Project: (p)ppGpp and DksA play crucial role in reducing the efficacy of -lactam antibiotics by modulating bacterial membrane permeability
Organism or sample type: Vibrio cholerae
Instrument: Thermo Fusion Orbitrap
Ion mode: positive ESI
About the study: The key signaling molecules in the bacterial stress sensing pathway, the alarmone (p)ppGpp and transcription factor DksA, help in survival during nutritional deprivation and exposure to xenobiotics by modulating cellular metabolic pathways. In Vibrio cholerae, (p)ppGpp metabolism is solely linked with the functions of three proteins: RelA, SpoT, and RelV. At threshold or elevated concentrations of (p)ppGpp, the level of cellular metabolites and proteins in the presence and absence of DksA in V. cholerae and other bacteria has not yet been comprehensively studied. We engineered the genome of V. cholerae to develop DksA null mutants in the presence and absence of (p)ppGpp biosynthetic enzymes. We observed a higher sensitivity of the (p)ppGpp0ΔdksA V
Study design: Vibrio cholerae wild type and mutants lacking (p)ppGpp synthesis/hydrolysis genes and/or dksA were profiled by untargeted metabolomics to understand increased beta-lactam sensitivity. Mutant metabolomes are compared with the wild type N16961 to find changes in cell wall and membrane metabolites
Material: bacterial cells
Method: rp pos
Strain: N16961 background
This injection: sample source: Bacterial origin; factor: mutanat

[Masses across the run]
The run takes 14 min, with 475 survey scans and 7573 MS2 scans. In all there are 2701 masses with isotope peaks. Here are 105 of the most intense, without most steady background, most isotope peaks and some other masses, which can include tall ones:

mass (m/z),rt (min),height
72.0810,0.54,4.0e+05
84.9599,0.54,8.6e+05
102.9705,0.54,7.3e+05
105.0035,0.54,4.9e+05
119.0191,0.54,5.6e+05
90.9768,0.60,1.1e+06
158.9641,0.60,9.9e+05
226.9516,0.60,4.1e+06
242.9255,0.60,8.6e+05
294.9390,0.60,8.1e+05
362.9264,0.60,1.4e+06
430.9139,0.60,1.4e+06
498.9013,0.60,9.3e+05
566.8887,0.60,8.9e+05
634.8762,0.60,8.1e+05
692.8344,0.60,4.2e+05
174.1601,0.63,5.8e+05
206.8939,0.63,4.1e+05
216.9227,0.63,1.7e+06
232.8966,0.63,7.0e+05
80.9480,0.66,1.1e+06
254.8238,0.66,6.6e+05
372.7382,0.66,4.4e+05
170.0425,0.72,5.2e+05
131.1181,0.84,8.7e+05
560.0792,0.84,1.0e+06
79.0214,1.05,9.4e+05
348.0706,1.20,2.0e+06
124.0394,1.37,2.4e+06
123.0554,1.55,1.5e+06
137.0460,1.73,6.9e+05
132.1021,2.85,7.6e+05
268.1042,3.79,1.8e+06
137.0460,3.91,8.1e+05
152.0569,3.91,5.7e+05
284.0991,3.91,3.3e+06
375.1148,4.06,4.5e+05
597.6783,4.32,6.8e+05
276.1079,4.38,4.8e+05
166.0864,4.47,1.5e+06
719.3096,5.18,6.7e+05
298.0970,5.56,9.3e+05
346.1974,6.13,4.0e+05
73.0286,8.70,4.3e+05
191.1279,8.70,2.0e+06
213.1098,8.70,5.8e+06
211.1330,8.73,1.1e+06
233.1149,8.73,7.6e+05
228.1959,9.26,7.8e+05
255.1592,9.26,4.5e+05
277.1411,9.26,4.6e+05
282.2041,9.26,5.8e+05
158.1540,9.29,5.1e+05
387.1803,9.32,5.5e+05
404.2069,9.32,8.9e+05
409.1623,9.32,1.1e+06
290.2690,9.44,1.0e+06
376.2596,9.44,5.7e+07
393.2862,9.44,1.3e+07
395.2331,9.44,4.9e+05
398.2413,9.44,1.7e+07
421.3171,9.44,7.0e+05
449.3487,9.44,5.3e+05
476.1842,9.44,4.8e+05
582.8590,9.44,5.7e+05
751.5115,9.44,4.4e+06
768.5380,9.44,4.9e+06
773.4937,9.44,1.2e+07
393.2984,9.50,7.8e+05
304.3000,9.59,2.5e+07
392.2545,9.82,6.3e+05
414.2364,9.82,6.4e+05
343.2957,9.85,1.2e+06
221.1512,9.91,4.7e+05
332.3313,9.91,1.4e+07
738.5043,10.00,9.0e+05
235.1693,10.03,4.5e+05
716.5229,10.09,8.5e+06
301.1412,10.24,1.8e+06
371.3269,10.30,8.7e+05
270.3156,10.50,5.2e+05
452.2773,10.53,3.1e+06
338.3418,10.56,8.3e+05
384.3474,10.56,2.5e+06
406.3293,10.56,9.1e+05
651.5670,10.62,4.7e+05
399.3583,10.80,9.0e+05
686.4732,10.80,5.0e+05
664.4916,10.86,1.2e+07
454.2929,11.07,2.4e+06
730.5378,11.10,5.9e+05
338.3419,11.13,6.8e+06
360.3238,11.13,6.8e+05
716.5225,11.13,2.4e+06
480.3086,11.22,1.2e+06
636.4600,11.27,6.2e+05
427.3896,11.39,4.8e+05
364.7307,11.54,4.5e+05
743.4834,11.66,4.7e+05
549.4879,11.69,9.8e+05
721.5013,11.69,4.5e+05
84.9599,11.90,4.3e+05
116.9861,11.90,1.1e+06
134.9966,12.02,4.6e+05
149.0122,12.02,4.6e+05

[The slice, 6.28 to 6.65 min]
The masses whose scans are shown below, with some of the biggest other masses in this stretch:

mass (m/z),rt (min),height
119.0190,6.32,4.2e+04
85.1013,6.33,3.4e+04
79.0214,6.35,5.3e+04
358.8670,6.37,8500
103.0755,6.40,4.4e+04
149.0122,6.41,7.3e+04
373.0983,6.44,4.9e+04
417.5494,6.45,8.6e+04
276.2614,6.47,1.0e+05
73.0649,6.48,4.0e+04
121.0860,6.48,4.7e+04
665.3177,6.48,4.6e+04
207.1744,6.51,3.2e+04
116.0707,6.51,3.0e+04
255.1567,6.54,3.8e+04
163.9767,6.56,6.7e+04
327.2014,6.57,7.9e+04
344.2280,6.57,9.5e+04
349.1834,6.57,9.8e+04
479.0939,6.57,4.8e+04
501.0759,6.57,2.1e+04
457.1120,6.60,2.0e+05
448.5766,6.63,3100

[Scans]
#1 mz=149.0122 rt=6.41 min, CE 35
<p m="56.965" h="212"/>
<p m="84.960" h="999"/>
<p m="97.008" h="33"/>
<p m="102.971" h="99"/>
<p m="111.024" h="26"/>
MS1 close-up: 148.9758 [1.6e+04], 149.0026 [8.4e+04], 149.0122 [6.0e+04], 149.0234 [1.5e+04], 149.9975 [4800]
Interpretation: Probably not a sample metabolite as such: calcium adduct ion, CaC3H9O4+. The spectrum may be mixed.

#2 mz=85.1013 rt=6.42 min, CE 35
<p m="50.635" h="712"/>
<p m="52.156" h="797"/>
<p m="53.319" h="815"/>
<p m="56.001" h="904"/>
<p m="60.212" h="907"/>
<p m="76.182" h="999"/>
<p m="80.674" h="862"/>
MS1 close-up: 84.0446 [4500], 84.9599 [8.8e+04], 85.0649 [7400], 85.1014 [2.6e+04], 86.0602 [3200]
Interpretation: Tentative composition C6H13+. This scan alone may not settle the call. Some main peaks are unassigned, so the spectrum may be mixed. The spectrum may be mixed.

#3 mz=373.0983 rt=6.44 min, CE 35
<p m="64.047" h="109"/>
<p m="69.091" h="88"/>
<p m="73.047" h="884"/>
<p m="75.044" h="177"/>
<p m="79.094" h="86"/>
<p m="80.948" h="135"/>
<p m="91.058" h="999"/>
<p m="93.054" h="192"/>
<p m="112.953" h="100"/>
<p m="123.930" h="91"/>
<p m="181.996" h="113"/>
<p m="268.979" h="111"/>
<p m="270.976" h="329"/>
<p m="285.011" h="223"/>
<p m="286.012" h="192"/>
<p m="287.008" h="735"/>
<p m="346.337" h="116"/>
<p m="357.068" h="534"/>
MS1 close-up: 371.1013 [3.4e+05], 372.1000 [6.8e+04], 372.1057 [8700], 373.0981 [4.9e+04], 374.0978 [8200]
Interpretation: Likely siloxane background ion.

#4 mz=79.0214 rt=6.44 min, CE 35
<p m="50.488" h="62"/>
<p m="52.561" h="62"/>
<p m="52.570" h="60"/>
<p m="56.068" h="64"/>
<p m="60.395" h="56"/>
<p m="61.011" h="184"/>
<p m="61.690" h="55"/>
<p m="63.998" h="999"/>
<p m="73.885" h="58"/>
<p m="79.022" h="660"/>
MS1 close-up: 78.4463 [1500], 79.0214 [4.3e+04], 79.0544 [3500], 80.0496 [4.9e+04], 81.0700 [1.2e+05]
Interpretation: Tentatively Dimethyl sulfoxide, C[S+](C)[O-] (C2H6OS, [M+H]+).
Possible structures for C2H6OS [M+H]+ (probability):
Dimethyl sulfoxide, C[S+](C)[O-]: 57%
2-Mercaptoethanol, OCCS: 11%
CC[SH]=O: 3%
none of these: 29%
Assigned peaks:
61.011 C2H5S+ (loss of H2O)
79.022 C2H7OS+ (precursor)

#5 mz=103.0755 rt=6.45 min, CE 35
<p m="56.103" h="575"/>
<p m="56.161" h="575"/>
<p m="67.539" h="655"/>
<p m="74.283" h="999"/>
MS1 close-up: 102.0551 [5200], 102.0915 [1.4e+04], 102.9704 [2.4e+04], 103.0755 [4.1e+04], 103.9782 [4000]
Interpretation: Tentative composition C5H11O2+. This scan alone may not settle the call. Some main peaks are unassigned, so the spectrum may be mixed.

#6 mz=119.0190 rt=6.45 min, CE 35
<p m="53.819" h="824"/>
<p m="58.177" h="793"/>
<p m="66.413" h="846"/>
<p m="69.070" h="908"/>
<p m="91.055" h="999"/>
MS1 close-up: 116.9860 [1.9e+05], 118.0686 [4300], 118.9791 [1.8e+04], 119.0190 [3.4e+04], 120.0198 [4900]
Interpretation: Probably not a sample metabolite as such: magnesium adduct ion, MgC2H7O4+. This scan alone may not settle the call.

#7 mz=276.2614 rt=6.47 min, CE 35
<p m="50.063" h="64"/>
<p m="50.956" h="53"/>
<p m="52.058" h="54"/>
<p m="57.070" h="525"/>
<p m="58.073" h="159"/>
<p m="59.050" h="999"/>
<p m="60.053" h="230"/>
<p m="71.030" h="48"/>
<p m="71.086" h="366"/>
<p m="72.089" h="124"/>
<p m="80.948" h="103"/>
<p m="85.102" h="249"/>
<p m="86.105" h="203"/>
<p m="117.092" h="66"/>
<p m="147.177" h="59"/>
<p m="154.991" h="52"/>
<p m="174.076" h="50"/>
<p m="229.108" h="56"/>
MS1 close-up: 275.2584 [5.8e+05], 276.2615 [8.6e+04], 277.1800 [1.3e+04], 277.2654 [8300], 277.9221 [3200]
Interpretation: C16H35O3+; most likely C16H34O3 as [M+H]+. No structure assigned. What was isolated is the M+1 isotope of that ion.

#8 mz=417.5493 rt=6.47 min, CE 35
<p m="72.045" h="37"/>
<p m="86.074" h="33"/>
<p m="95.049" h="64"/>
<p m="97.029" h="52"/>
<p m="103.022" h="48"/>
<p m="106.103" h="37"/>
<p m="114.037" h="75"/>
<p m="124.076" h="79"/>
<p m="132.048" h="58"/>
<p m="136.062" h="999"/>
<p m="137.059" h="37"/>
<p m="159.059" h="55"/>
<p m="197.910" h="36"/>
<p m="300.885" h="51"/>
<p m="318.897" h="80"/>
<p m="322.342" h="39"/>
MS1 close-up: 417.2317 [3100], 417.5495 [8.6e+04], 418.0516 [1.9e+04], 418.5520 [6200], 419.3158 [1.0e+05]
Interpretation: Fragments with one fitting formula: 136.062 C5H6N5+, 124.076 C7H10NO+, 97.029 C5H5O2+, 95.049 C6H7O+.

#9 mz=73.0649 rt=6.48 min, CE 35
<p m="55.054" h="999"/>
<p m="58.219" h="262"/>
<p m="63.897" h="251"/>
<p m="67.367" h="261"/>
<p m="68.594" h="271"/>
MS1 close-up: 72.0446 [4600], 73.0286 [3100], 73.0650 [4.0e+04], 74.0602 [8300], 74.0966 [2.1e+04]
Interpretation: Ion formula C4H9O+; adduct and structure open. Some main peaks are unassigned, so the spectrum may be mixed.

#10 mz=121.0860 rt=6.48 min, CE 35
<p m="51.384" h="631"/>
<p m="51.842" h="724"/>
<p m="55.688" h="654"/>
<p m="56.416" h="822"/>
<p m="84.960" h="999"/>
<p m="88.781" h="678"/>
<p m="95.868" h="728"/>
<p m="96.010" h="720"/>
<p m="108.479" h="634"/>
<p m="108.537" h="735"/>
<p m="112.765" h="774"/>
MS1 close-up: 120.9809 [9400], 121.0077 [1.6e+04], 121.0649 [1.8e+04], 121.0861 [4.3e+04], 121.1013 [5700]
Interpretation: Tentative composition C5H13O3+. Some main peaks are unassigned, so the spectrum may be mixed. The spectrum may be mixed.

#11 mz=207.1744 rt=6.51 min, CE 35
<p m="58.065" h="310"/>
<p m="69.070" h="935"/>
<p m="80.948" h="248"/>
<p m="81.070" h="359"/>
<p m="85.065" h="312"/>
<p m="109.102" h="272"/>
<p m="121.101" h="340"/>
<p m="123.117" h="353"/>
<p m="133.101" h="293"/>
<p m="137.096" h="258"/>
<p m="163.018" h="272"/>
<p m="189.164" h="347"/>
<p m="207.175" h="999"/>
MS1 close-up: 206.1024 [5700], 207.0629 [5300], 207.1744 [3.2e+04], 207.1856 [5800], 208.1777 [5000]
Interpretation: Tentatively CC(=O)C(C)=CC1C(C)=CCCC1(C)C (C14H22O, [M+H]+).
Possible structures for C14H22O [M+H]+ (probability):
CC(=O)C(C)=CC1C(C)=CCCC1(C)C: 65%
none of these: 35%
Assigned peaks:
69.070 C5H9+ (loss of C9H14O)
81.070 C6H9+ (loss of C8H14O)
85.065 C5H9O+ (loss of C9H14)
109.102 C8H13+ (loss of C6H10O)
121.101 C9H13+ (loss of C5H10O)
123.117 C9H15+ (loss of C5H8O)
133.101 C10H13+ (loss of C4H10O)
137.096 C9H13O+ (loss of C5H10)
189.164 C14H21+ (loss of H2O)
207.175 C14H23O+ (precursor)

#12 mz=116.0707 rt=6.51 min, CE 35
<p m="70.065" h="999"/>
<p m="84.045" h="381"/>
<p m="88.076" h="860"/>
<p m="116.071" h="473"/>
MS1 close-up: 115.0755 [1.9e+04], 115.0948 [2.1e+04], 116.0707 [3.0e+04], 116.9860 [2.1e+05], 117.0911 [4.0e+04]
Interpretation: C5H10NO2+; most likely C5H9NO2 as [M+H]+. No structure assigned.
Assigned peaks:
70.065 C4H8N+ (loss of CH2O2)
84.045 C4H6NO+ (loss of CH4O)
88.076 C4H10NO+ (loss of CO)
116.071 C5H10NO2+ (precursor)

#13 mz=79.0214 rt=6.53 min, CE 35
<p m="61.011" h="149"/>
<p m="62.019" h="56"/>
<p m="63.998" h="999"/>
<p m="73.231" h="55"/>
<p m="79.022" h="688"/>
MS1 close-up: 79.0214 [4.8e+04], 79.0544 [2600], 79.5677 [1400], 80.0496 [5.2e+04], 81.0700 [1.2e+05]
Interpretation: Dimethyl sulfoxide, C[S+](C)[O-]; C2H6OS, [M+H]+. No standard was run.
Possible structures for C2H6OS [M+H]+ (probability):
Dimethyl sulfoxide, C[S+](C)[O-]: 90%
none of these: 10%
Assigned peaks:
61.011 C2H5S+ (loss of H2O)
79.022 C2H7OS+ (precursor)

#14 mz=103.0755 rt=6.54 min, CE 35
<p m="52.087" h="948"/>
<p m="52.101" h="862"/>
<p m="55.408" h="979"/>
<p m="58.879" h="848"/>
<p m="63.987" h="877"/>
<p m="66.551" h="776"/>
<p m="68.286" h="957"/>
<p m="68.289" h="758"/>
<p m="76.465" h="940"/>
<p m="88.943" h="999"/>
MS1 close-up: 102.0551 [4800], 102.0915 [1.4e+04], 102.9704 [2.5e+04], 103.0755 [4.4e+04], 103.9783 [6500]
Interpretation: Ion formula C5H11O2+; adduct and structure open. This scan alone may not settle the call. Some main peaks are unassigned, so the spectrum may be mixed.

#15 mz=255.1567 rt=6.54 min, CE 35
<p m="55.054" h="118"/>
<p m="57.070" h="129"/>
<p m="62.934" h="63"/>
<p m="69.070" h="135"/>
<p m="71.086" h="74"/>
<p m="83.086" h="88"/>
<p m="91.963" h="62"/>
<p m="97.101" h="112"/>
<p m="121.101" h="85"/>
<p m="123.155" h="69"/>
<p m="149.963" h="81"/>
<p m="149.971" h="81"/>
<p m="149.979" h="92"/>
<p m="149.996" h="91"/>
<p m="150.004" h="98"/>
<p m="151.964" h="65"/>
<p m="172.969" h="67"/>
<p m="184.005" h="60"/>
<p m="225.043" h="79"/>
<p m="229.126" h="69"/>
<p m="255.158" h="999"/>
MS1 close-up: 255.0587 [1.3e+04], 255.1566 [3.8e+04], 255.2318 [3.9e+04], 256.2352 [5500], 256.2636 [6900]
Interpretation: Ion formula C12H24NaO4+; adduct and structure open. Another ion of the same compound would help confirm this. The spectrum may be mixed.

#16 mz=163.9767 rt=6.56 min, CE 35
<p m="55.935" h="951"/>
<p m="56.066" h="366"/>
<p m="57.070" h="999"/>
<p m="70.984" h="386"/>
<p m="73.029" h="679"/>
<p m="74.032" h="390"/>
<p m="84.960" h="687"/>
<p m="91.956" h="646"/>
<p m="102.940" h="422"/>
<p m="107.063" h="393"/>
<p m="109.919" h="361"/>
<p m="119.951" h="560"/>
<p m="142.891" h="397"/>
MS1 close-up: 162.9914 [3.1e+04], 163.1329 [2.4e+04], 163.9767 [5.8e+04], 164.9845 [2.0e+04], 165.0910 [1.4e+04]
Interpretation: Probably not a sample metabolite as such: iron adduct ion, FeC3H8O4+.

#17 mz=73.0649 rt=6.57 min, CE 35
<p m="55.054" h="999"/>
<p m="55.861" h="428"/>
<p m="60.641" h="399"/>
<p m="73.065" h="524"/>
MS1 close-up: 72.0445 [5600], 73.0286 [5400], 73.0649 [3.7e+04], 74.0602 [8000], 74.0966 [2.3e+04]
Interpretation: Ion formula C4H9O+; adduct and structure open. This scan alone may not settle the call.
Possible structures for C4H8O [M+H]+ (probability):
2-methylpropanal, CC(C)C=O: 13%
Butanone, CCC(C)=O: 6%
none of these: 81%
Assigned peaks:
55.054 C4H7+ (loss of H2O)
73.065 C4H9O+ (precursor)

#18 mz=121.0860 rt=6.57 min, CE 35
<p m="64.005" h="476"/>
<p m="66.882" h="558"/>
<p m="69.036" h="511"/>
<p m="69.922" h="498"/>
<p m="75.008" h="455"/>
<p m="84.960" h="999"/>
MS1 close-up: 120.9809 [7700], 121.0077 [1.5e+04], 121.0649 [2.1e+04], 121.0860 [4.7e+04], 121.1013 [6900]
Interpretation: Tentative composition C5H13O3+. Some main peaks are unassigned, so the spectrum may be mixed. The spectrum may be mixed.

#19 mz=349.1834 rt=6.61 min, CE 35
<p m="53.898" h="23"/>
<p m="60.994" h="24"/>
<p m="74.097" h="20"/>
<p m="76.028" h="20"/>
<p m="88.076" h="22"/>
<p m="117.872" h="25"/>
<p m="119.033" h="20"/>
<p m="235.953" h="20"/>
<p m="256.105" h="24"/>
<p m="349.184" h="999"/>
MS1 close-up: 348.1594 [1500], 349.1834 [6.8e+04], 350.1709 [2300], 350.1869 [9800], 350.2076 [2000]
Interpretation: Tentative composition C14H30NaO8+. Another ion of the same compound would help confirm this.

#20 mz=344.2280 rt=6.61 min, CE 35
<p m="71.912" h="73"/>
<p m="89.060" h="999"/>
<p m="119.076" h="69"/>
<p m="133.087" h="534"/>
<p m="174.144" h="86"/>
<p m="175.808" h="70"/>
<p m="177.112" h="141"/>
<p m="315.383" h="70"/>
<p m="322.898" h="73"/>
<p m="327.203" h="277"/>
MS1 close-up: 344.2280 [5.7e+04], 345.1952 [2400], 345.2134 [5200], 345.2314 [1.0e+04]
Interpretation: Comes out with scan 19, and the two masses fit one molecule, C14H30O8, as [M+Na]+ there and [M+NH4]+ here. heptaethylene glycol, OCCOCCOCCOCCOCCOCCOCCO; C14H30O8, [M+NH4]+. No standard was run.
Possible structures for C14H30O8 [M+NH4]+ (probability):
heptaethylene glycol, OCCOCCOCCOCCOCCOCCOCCO: 93%
none of these: 7%
Assigned peaks:
89.060 C4H9O2+
133.087 C6H13O3+
177.112 C8H17O4+
327.203 C14H31O8+ (loss of NH3)

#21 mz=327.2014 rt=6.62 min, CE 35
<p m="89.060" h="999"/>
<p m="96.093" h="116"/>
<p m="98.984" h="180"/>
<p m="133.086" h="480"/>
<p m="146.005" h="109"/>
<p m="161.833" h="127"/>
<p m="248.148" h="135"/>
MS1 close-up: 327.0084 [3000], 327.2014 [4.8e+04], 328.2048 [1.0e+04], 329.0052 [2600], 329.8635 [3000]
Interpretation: Elutes with scan 20, and together they fit one molecule, C14H30O8, as [M+NH4]+ there and [M+H]+ here. [M+H]+ of C14H30O8, probably heptaethylene glycol, OCCOCCOCCOCCOCCOCCOCCO. Likely class: Organooxygen compounds. Another ion of the same compound would help confirm this.
Assigned peaks:
89.060 C4H9O2+
133.086 C6H13O3+ (loss of C8H18O5)

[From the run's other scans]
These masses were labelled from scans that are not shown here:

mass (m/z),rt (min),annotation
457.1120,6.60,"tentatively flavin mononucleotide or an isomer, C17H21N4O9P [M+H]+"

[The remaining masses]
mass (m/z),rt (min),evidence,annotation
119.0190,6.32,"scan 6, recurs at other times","probably a magnesium adduct ion (perhaps background, or a peak's tail)"
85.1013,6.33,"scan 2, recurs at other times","tentatively C6H13+ (the spectrum may be mixed) (perhaps background, or a peak's tail)"
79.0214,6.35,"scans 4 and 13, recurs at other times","Dimethyl sulfoxide, C2H6OS [M+H]+, usually a lab contaminant (perhaps background, or a peak's tail)"
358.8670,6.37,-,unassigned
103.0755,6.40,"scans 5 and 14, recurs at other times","tentatively C5H11O2+ (the spectrum may be mixed) (perhaps background, or a peak's tail)"
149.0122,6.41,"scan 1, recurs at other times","probably a calcium adduct ion (perhaps background, or a peak's tail)"
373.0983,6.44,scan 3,probably a siloxane background ion
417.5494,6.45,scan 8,unassigned
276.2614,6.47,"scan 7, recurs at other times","perhaps an isotope peak of C16H35O3+ (perhaps background, or a peak's tail)"
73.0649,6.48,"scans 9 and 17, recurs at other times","probably C4H9O+ (the spectrum may be mixed) (perhaps background, or a peak's tail)"
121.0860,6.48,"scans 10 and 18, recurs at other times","tentatively C5H13O3+ (the spectrum may be mixed) (perhaps background, or a peak's tail)"
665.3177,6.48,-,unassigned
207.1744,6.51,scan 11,"tentatively CC(=O)C(C)=CC1C(C)=CCCC1(C)C, C14H22O [M+H]+"
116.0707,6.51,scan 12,probably C5H9NO2 [M+H]+
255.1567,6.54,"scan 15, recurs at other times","probably C12H24NaO4+ (the spectrum may be mixed) (perhaps background, or a peak's tail)"
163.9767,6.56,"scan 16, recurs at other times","probably an iron adduct ion (perhaps background, or a peak's tail)"
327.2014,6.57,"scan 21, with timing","probably [M+H]+ of the molecule that gives 344.2280 (heptaethylene glycol), usually a lab contaminant"
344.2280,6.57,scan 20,"heptaethylene glycol, C14H30O8 [M+NH4]+, usually a lab contaminant"
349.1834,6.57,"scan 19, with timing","probably [M+Na]+ of the molecule that gives 344.2280 (heptaethylene glycol), usually a lab contaminant"
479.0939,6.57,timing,probably [M+Na]+ of the molecule that gives 457.1120 (tentatively flavin mononucleotide or an isomer)
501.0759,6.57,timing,probably [M+2Na-H]+ of the molecule that gives 457.1120 (tentatively flavin mononucleotide or an isomer)
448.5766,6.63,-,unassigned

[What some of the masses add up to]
- At 6.57 min, 3 masses probably come from one molecule, heptaethylene glycol (C14H30O8), usually a lab contaminant: 344.2280 [M+NH4]+, 327.2014 [M+H]+ and 349.1834 [M+Na]+.
- At 6.60 min, 3 masses probably come from one molecule, tentatively flavin mononucleotide or an isomer (C17H21N4O9P): 457.1120 [M+H]+, 479.0939 [M+Na]+ and 501.0759 [M+2Na-H]+.